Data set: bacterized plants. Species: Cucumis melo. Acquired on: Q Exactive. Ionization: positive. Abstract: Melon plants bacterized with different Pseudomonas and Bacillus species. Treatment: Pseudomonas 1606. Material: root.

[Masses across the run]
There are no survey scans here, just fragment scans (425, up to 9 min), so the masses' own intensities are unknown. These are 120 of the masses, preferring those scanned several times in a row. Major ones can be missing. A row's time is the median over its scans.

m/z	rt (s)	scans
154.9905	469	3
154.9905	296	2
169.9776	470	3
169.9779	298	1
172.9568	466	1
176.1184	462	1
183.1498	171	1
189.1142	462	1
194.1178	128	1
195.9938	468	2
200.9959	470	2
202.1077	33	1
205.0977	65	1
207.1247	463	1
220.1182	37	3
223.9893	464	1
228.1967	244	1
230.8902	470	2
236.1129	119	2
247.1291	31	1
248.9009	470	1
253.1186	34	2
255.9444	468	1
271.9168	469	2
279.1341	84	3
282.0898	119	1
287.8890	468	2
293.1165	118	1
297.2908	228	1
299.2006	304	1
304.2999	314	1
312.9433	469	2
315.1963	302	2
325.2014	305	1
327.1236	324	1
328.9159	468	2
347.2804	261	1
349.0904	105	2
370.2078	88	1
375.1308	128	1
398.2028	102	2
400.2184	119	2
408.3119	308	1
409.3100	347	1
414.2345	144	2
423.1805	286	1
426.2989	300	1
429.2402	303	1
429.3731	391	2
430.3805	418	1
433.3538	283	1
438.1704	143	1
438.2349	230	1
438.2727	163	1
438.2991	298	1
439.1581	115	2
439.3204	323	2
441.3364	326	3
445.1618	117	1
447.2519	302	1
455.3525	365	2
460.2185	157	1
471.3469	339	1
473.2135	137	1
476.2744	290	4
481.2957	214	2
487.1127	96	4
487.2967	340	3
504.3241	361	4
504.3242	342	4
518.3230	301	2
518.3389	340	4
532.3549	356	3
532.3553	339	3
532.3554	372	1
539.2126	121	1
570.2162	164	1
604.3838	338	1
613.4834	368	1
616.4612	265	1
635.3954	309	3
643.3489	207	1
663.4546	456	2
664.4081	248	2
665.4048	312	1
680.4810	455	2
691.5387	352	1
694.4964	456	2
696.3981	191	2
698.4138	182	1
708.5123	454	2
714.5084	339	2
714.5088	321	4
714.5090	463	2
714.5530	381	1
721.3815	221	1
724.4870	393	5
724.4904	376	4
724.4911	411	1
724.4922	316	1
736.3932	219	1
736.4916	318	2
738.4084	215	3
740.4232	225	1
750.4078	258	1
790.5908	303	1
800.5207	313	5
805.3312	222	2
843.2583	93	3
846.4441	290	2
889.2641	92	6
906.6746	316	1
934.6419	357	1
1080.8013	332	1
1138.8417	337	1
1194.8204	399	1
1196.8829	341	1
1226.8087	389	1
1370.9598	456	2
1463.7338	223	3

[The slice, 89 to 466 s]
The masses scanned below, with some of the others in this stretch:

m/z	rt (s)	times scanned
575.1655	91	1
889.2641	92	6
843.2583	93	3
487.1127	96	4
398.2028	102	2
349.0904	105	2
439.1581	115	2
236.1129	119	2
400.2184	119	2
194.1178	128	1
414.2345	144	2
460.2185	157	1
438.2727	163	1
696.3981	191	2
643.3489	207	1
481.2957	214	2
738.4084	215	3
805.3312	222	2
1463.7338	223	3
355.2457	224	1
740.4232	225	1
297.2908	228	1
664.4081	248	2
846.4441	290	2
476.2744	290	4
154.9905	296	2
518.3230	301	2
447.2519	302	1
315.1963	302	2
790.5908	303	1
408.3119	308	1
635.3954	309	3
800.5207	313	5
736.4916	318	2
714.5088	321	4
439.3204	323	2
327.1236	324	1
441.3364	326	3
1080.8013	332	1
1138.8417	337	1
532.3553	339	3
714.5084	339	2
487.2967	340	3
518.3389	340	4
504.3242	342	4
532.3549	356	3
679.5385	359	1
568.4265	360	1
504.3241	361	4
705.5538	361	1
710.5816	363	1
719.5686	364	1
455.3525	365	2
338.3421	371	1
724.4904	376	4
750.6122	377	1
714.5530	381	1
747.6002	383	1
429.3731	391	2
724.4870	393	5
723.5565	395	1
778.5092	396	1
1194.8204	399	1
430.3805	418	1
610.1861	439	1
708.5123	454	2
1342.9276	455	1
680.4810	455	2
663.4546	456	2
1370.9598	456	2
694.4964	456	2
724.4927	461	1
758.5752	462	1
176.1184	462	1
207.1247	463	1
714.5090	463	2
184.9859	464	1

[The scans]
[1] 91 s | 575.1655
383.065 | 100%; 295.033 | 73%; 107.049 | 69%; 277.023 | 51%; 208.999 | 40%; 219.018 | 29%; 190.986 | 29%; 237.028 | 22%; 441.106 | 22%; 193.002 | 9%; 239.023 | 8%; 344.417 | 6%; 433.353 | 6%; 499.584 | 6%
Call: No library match. Tentative formulas, best first: C27H33ClNaO10+ 0.19.

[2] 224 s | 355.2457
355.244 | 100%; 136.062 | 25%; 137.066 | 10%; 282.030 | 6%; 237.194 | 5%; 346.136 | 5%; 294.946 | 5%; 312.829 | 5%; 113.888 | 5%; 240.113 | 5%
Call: Composition C18H36NaO5+; not identified further. Another ion of the same compound would help confirm this.

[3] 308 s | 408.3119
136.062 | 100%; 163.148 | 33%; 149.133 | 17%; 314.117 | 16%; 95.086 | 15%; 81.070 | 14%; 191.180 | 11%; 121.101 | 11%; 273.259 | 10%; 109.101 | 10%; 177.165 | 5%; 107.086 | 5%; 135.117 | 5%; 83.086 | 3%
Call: Ion C25H38N5+, likely [M+H]+ of C25H37N5; structure open. Confidence 0.86.
Assigned peaks:
- 81.070 C6H9+
- 95.086 C7H11+
- 107.086 C8H11+
- 109.101 C8H13+
- 121.101 C9H13+
- 135.117 C10H15+
- 136.062 C5H6N5+
- 149.133 C11H17+
- 163.148 C12H19+
- 177.165 C13H21+
- 191.180 C14H23+
- 273.259 C20H33+
Candidates for C25H37N5 [M+H]+, with the chance of each:
- C=C1CCC2C(C)(C)CCCC2(C)C1CCC(C)=CCn1cnc2ncnc(N)c21 (in silico), p=7%
- CC(C)=CCCC(C)=CCCC(C)=CCCC(C)=CCn1cnc2ncnc(N)c21, p=5%
- CC(=CCn1cnc2ncnc(N)c21)CCC1(C)C(C)CCC2(C)C(C)=CCCC21 (in silico), p=4%
- CC(=CCn1cnc2ncnc(N)c21)CCC1(C)C2=CCCC(C)(C)C2CCC1C (in silico), p=3%
- other, p=81%

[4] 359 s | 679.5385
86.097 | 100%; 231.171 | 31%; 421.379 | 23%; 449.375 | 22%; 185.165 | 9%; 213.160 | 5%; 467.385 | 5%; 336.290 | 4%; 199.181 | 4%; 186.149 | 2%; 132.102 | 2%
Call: Tentative composition C38H71N4O6+. Confidence 0.80.
Assigned peaks:
- 86.097 C5H12N+
- 185.165 C10H21N2O+
- 213.160 C11H21N2O2+
- 231.171 C11H23N2O3+
- 336.290 C21H38NO2+
- 421.379 C26H49N2O2+
- 449.375 C27H49N2O3+
- 467.385 C27H51N2O4+

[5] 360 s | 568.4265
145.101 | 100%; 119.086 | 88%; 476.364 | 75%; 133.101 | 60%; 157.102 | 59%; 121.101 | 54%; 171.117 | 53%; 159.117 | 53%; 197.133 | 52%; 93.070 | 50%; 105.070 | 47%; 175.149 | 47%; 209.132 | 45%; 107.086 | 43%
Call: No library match. Tentative formulas, best first: C38H54N3O+ 0.09. Fragments with one fitting formula: 171.117 C13H15+, 159.117 C12H15+, 157.102 C12H13+, 145.101 C11H13+, 133.101 C10H13+, 121.101 C9H13+, 119.086 C9H11+, 107.086 C8H11+, 105.070 C8H9+, 93.070 C7H9+.

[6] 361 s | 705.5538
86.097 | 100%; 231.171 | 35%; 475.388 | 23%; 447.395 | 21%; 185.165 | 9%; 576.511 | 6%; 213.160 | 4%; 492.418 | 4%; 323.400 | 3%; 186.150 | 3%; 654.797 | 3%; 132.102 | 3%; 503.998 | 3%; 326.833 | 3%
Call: Tentative composition C40H73N4O6+. Another ion of the same compound would help confirm this. Confidence 0.53.
Assigned peaks:
- 86.097 C5H12N+
- 185.165 C10H21N2O+
- 213.160 C11H21N2O2+
- 231.171 C11H23N2O3+
- 447.395 C28H51N2O2+
- 492.418 C29H54N3O3+
- 576.511 C35H66N3O3+

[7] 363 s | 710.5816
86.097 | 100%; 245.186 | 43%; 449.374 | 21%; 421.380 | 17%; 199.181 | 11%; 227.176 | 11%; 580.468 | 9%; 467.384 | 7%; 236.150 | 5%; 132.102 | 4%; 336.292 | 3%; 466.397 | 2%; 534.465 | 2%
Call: Tentative composition C39H76N5O6+. Confidence 0.62.
Assigned peaks:
- 86.097 C5H12N+
- 199.181 C11H23N2O+
- 227.176 C12H23N2O2+
- 245.186 C12H25N2O3+
- 421.380 C26H49N2O2+
- 449.374 C27H49N2O3+
- 467.384 C27H51N2O4+
- 580.468 C33H62N3O5+
Candidates for C39H72N4O6 [M+NH4]+, with the chance of each:
- CCCCCCCCCCCCC1CC(=O)NC(CC(C)C)C(=O)NC(CC(C)C)C(=O)NC(CC(C)C)C(=O)NC(CC(C)C)C(=O)O1 (in silico), p=10%
- other, p=90%

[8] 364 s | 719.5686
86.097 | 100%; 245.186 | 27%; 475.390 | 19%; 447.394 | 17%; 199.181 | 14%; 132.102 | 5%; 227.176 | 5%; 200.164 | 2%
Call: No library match. Tentative formulas, best first: C39H80N2O7P+ 0.14. Fragments with one fitting formula: 86.097 C5H12N+. Commonly read as 86.097 (leucine or isoleucine immonium), though other structures fit.

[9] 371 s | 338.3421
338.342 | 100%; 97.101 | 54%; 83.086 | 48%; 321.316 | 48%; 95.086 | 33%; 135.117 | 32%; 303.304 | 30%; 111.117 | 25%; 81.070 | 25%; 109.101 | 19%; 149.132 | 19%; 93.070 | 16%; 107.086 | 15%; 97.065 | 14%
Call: Ion C22H44NO+, likely [M+H]+ of C22H43NO; structure open. Confidence 0.97. Class: Fatty Acyls.
Assigned peaks:
- 81.070 C6H9+
- 83.086 C6H11+
- 93.070 C7H9+
- 95.086 C7H11+
- 97.065 C6H9O+
- 97.101 C7H13+
- 107.086 C8H11+
- 109.101 C8H13+
- 111.117 C8H15+
- 135.117 C10H15+
- 149.132 C11H17+
- 303.304 C22H39+
- 321.316 C22H41O+
- 338.342 C22H44NO+ precursor

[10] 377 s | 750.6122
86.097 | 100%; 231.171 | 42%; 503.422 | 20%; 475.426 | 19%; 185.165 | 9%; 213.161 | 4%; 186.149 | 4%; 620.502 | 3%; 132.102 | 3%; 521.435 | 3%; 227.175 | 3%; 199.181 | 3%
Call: Tentative composition C42H80N5O6+. Another ion of the same compound would help confirm this. Confidence 0.70.
Assigned peaks:
- 86.097 C5H12N+
- 185.165 C10H21N2O+
- 231.171 C11H23N2O3+
- 475.426 C30H55N2O2+
- 503.422 C31H55N2O3+

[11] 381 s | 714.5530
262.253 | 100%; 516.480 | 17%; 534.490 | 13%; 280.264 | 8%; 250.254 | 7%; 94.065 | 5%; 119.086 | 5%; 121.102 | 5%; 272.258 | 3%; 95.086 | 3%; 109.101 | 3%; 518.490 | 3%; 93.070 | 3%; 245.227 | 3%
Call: Tentatively the lipid HexCer 34:2;O3 (C40H75NO9, [M+H]+). Confidence 0.62.
Assigned peaks:
- 94.065 C6H8N+
- 119.086 C9H11+
- 121.102 C9H13+
- 250.254 C17H32N+
- 262.253 C18H32N+
- 280.264 C18H34NO+
- 516.480 C34H62NO2+
- 534.490 C34H64NO3+

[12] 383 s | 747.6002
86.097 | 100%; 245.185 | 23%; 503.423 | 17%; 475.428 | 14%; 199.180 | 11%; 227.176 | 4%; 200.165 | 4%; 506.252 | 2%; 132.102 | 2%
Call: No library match. Tentative formulas, best first: C41H84N2O7P+ 0.35. Fragments with one fitting formula: 86.097 C5H12N+. Commonly read as 86.097 (leucine or isoleucine immonium), though other structures fit.

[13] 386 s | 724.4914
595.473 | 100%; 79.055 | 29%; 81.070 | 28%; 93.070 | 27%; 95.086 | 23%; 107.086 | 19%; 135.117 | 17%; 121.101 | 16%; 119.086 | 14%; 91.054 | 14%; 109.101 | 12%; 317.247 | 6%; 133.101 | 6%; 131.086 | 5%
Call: Tentative composition C40H71NO8P+. Confidence 0.86.
Assigned peaks:
- 79.055 C6H7+
- 81.070 C6H9+
- 91.054 C7H7+
- 93.070 C7H9+
- 95.086 C7H11+
- 107.086 C8H11+
- 109.101 C8H13+
- 119.086 C9H11+
- 121.101 C9H13+
- 131.086 C10H11+
- 133.101 C10H13+
- 135.117 C10H15+
- 317.247 C21H33O2+

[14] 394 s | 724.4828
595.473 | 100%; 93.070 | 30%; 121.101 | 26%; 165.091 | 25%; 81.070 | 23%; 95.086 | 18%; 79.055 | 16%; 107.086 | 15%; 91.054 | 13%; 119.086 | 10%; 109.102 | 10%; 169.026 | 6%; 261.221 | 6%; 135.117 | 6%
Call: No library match. Tentative formulas, best first: C43H66NO8+ 0.10. Fragments with one fitting formula: 135.117 C10H15+, 121.101 C9H13+, 119.086 C9H11+, 109.102 C8H13+, 107.086 C8H11+, 95.086 C7H11+, 93.070 C7H9+, 91.054 C7H7+, 81.070 C6H9+, 79.055 C6H7+.

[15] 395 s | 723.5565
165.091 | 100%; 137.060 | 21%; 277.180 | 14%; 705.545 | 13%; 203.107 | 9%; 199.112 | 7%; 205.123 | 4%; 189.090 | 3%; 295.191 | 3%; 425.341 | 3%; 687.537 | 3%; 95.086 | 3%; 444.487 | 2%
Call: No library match. Tentative formulas, best first: C46H75O6+ 0.89. If right, neutral C46H74O6, [M+H]+. Assuming C46H75O6+: fragment formulas: 705.545 C46H73O5+, 277.180 C17H25O3+, 203.107 C13H15O2+, 199.112 C14H15O+, 165.091 C10H13O2+, 137.060 C8H9O2+. Losses from the precursor: H2O to 705.545.

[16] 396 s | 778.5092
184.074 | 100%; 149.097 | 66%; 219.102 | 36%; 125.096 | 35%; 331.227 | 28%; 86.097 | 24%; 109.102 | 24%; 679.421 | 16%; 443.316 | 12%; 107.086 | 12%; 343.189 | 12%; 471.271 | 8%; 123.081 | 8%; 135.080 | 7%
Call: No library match. No confident formula. Fragments with one fitting formula: 149.097 C10H13O+, 123.081 C8H11O+, 109.102 C8H13+, 107.086 C8H11+, 86.097 C5H12N+.

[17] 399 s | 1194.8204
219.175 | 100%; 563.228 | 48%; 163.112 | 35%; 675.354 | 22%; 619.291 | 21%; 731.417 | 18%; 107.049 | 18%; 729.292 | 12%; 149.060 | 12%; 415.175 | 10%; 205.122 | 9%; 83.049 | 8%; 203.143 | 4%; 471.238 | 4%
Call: [M+NH4]+ of C73H108O12, probably Antioxidant 1010, CC(C)(C)c1cc(CCC(=O)OCC(COC(=O)CCc2cc(C(C)(C)C)c(O)c(C(C)(C)C)c2)(COC(=O)CCc2cc(C(C)(C)C)c(O)c(C(C)(C)C)c2)COC(=O)CCc2cc(C(C)(C)C)c(O)c(C(C)(C)C)c2)cc(C(C)(C)C)c1O. Confidence 0.85.
Assigned peaks:
- 83.049 C5H7O+
- 107.049 C7H7O+ hydroxybenzyl
- 149.060 C9H9O2+
- 163.112 C11H15O+
- 203.143 C14H19O+
- 205.122 C13H17O2+
- 219.175 C15H23O+
- 415.175 C23H27O7+
- 675.354 C40H51O9+
- 729.292 C41H45O12+
- 731.417 C44H59O9+
Candidates for C73H108O12 [M+NH4]+, with the chance of each:
- Antioxidant 1010, CC(C)(C)c1cc(CCC(=O)OCC(COC(=O)CCc2cc(C(C)(C)C)c(O)c(C(C)(C)C)c2)(COC(=O)CCc2cc(C(C)(C)C)c(O)c(C(C)(C)C)c2)COC(=O)CCc2cc(C(C)(C)C)c(O)c(C(C)(C)C)c2)cc(C(C)(C)C)c1O, p=85%
- other, p=15%

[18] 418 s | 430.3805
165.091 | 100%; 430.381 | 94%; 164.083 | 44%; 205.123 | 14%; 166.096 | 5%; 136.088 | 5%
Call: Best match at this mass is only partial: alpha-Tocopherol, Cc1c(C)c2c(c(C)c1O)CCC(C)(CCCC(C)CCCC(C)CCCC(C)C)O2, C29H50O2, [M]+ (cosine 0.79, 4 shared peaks). No confident formula.

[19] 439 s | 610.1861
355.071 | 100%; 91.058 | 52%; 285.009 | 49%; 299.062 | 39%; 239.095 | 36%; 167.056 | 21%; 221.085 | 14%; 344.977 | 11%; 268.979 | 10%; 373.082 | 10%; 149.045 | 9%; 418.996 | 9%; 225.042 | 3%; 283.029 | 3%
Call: Reads as siloxane background ion. Confidence 0.95.

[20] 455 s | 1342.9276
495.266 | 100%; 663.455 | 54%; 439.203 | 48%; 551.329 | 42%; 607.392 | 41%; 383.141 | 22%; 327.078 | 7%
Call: [2M+NH4]+ of C42H63O4P; best candidate, uncertain: Tris(2,4-di-tert-butylphenyl)phosphate, CC(C)(C)c1ccc(OP(=O)(Oc2ccc(C(C)(C)C)cc2C(C)(C)C)Oc2ccc(C(C)(C)C)cc2C(C)(C)C)c(C(C)(C)C)c1. Another ion of the same compound would help confirm this. Confidence 0.63.

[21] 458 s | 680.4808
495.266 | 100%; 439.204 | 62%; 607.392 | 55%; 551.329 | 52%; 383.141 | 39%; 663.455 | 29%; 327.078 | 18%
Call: Elutes with scan 20, and together they fit one molecule, C42H63O4P, as [2M+NH4]+ there and [M+NH4]+ here. [M+NH4]+ of C42H63O4P, probably Tris(2,4-di-tert-butylphenyl)phosphate, CC(C)(C)c1ccc(OP(=O)(Oc2ccc(C(C)(C)C)cc2C(C)(C)C)Oc2ccc(C(C)(C)C)cc2C(C)(C)C)c(C(C)(C)C)c1. Confidence 0.84. Class: Organic phosphoric acids and derivatives.
Assigned peaks:
- 327.078 C18H16O4P+
- 383.141 C22H24O4P+
- 439.204 C26H32O4P+
- 495.266 C30H40O4P+
- 551.329 C34H48O4P+
- 607.392 C38H56O4P+
- 663.455 C42H64O4P+
Candidates for C42H63O4P [M+NH4]+, with the chance of each:
- Tris(2,4-di-tert-butylphenyl)phosphate, CC(C)(C)c1ccc(OP(=O)(Oc2ccc(C(C)(C)C)cc2C(C)(C)C)Oc2ccc(C(C)(C)C)cc2C(C)(C)C)c(C(C)(C)C)c1, p=84%
- other, p=16%

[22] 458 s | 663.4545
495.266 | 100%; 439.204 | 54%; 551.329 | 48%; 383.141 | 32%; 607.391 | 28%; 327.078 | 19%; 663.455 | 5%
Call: Appears at about the same time as scan 21, and the two masses fit one molecule, C42H63O4P, as [M+NH4]+ there and [M+H]+ here. Level 2: Tris(2,4-di-tert-butylphenyl)phosphate | C42H63O4P | [M+H]+ | CC(C)(C)c1ccc(OP(=O)(Oc2ccc(C(C)(C)C)cc2C(C)(C)C)Oc2ccc(C(C)(C)C)cc2C(C)(C)C)c(C(C)(C)C)c1. (Organic acids and derivatives > Organic phosphoric acids and derivatives).
Assigned peaks:
- 383.141 C22H24O4P+
- 439.204 C26H32O4P+
- 495.266 C30H40O4P+
- 551.329 C34H48O4P+
- 607.391 C38H56O4P+
- 663.455 C42H64O4P+ precursor

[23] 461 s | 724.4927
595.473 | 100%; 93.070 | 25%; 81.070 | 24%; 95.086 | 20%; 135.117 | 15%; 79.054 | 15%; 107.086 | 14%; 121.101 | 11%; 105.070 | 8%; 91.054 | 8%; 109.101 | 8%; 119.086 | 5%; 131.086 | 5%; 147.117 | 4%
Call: [M+NH4]+ of C40H67O8P; probably CCC=CCC=CCC=CCCCCCCCC(=O)OCC(COP(=O)(O)OC)OC(=O)CCCCCCCC=CCC=CCC=CCC or a near isomer. Confidence 0.80.
Assigned peaks:
- 79.054 C6H7+
- 81.070 C6H9+
- 91.054 C7H7+
- 93.070 C7H9+
- 95.086 C7H11+
- 105.070 C8H9+
- 107.086 C8H11+
- 109.101 C8H13+
- 119.086 C9H11+
- 121.101 C9H13+
- 131.086 C10H11+
- 135.117 C10H15+
- 147.117 C11H15+

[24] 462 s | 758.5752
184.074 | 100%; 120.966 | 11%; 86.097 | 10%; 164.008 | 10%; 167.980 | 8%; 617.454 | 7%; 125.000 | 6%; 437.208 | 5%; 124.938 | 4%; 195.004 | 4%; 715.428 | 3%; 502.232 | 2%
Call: Probably PC 34:2, C42H80NO8P, as [M+H]+. A better scan would help confirm this. Confidence 0.90.
Assigned peaks:
- 86.097 C5H12N+
- 125.000 C2H6O4P+
- 184.074 C5H15NO4P+
- 617.454 C34H66O7P+

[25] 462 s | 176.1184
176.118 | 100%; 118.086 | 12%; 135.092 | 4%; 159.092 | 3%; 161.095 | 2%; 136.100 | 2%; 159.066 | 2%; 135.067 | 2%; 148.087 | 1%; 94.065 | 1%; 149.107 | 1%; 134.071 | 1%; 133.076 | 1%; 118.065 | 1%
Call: Composition C10H14N3+; not identified further.

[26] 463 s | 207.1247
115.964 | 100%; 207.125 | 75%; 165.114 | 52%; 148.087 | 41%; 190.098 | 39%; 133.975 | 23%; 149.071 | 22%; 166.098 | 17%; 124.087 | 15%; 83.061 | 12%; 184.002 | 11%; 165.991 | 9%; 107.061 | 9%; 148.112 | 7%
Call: Composition C10H15N4O+; not identified further. Confidence 1.00.
Assigned peaks:
- 83.061 C4H7N2+
- 107.061 C6H7N2+
- 124.087 C6H10N3+
- 148.087 C8H10N3+
- 149.071 C8H9N2O+
- 165.114 C8H13N4+
- 166.098 C8H12N3O+
- 190.098 C10H12N3O+
- 207.125 C10H15N4O+ precursor

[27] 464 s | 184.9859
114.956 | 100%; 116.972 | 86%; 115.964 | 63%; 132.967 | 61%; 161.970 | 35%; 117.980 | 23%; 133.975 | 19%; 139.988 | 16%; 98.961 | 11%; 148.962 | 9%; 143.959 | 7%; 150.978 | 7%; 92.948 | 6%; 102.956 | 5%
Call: Reads as inorganic or metal-containing ion. Confidence 0.80.

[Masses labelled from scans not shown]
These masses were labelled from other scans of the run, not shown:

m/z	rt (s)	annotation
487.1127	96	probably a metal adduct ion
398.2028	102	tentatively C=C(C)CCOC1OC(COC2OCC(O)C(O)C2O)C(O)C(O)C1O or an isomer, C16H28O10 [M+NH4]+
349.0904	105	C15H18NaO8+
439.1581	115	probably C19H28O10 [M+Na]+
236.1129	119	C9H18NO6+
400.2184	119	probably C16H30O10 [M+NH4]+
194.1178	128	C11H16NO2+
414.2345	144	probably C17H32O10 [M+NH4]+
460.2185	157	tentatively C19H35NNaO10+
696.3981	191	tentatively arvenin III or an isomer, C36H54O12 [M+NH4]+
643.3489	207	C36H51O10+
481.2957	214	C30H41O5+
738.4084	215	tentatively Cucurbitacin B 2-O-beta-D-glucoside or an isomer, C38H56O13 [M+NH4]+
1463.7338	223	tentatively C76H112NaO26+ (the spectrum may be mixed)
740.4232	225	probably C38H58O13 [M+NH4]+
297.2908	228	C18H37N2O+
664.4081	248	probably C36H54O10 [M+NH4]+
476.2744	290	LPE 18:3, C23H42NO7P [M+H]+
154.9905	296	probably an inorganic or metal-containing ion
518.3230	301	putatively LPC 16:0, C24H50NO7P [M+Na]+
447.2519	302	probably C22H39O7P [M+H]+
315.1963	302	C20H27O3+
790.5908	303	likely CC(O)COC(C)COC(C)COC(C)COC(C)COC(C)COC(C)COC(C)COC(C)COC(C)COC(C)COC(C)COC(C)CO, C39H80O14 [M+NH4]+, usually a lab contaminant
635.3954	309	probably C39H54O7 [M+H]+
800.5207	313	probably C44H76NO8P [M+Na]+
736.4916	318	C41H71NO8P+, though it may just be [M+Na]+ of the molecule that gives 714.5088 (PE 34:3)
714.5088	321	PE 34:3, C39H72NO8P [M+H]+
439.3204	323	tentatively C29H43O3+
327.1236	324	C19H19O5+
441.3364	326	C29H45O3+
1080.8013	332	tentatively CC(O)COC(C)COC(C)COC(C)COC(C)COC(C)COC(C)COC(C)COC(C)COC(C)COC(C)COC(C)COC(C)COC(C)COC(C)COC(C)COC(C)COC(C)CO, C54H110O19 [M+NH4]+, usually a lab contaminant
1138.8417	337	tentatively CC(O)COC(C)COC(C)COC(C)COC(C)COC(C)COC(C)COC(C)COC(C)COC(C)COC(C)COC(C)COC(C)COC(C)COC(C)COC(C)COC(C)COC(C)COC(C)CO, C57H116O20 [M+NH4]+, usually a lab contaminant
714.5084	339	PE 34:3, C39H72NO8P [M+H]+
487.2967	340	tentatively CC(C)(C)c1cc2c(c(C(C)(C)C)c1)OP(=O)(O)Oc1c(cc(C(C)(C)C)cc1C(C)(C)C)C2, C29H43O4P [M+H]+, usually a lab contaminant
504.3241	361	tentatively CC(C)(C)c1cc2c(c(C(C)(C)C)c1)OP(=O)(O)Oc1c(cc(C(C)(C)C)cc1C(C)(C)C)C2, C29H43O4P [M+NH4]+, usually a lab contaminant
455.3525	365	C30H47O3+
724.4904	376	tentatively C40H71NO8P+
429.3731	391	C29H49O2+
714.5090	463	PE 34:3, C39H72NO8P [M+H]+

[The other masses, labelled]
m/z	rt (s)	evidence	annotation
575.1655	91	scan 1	unknown
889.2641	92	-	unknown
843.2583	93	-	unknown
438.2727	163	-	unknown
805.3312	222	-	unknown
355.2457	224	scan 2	probably C18H36NaO5+
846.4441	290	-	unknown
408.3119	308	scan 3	probably C25H37N5 [M+H]+
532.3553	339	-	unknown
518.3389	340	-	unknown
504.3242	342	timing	probably [M+NH4]+ of the molecule that gives 487.2967 (C29H43O4P), usually a lab contaminant
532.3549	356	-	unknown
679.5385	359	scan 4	tentatively C38H71N4O6+
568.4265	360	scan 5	unknown
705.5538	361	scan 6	tentatively C40H73N4O6+
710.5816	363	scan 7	tentatively C39H76N5O6+
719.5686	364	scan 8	unknown
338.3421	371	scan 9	probably C22H43NO [M+H]+
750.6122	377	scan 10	tentatively C42H80N5O6+
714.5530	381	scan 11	tentatively HexCer 34:2;O3, C40H75NO9 [M+H]+
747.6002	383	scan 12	unknown
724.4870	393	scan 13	tentatively C40H71NO8P+
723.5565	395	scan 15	unknown
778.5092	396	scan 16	unknown
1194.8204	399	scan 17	likely Antioxidant 1010, C73H108O12 [M+NH4]+, usually a lab contaminant
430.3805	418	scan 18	unknown
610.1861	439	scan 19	probably a siloxane background ion
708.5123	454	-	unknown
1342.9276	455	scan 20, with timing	probably [2M+NH4]+ of the molecule that gives 663.4546 (putatively Tris(2,4-di-tert-butylphenyl)phosphate), usually a lab contaminant
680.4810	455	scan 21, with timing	probably [M+NH4]+ of the molecule that gives 663.4546 (putatively Tris(2,4-di-tert-butylphenyl)phosphate), usually a lab contaminant
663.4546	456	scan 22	putatively Tris(2,4-di-tert-butylphenyl)phosphate, C42H63O4P [M+H]+, usually a lab contaminant
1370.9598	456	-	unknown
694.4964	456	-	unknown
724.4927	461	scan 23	likely CCC=CCC=CCC=CCCCCCCCC(=O)OCC(COP(=O)(O)OC)OC(=O)CCCCCCCC=CCC=CCC=CCC or an isomer, C40H67O8P [M+NH4]+
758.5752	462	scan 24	likely PC 34:2, C42H80NO8P [M+H]+
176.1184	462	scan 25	probably C10H14N3+
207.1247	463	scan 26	C10H15N4O+
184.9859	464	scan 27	probably an inorganic or metal-containing ion

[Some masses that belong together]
- At 340 s, 2 masses probably come from one molecule, tentatively CC(C)(C)c1cc2c(c(C(C)(C)C)c1)OP(=O)(O)Oc1c(cc(C(C)(C)C)cc1C(C)(C)C)C2 (C29H43O4P), usually a lab contaminant: 487.2967 [M+H]+ and 504.3242 [M+NH4]+.
- At 456 s, 3 masses probably come from one molecule, putatively Tris(2,4-di-tert-butylphenyl)phosphate (C42H63O4P), usually a lab contaminant: 663.4546 [M+H]+, 680.4810 [M+NH4]+ and 1342.9276 [2M+NH4]+.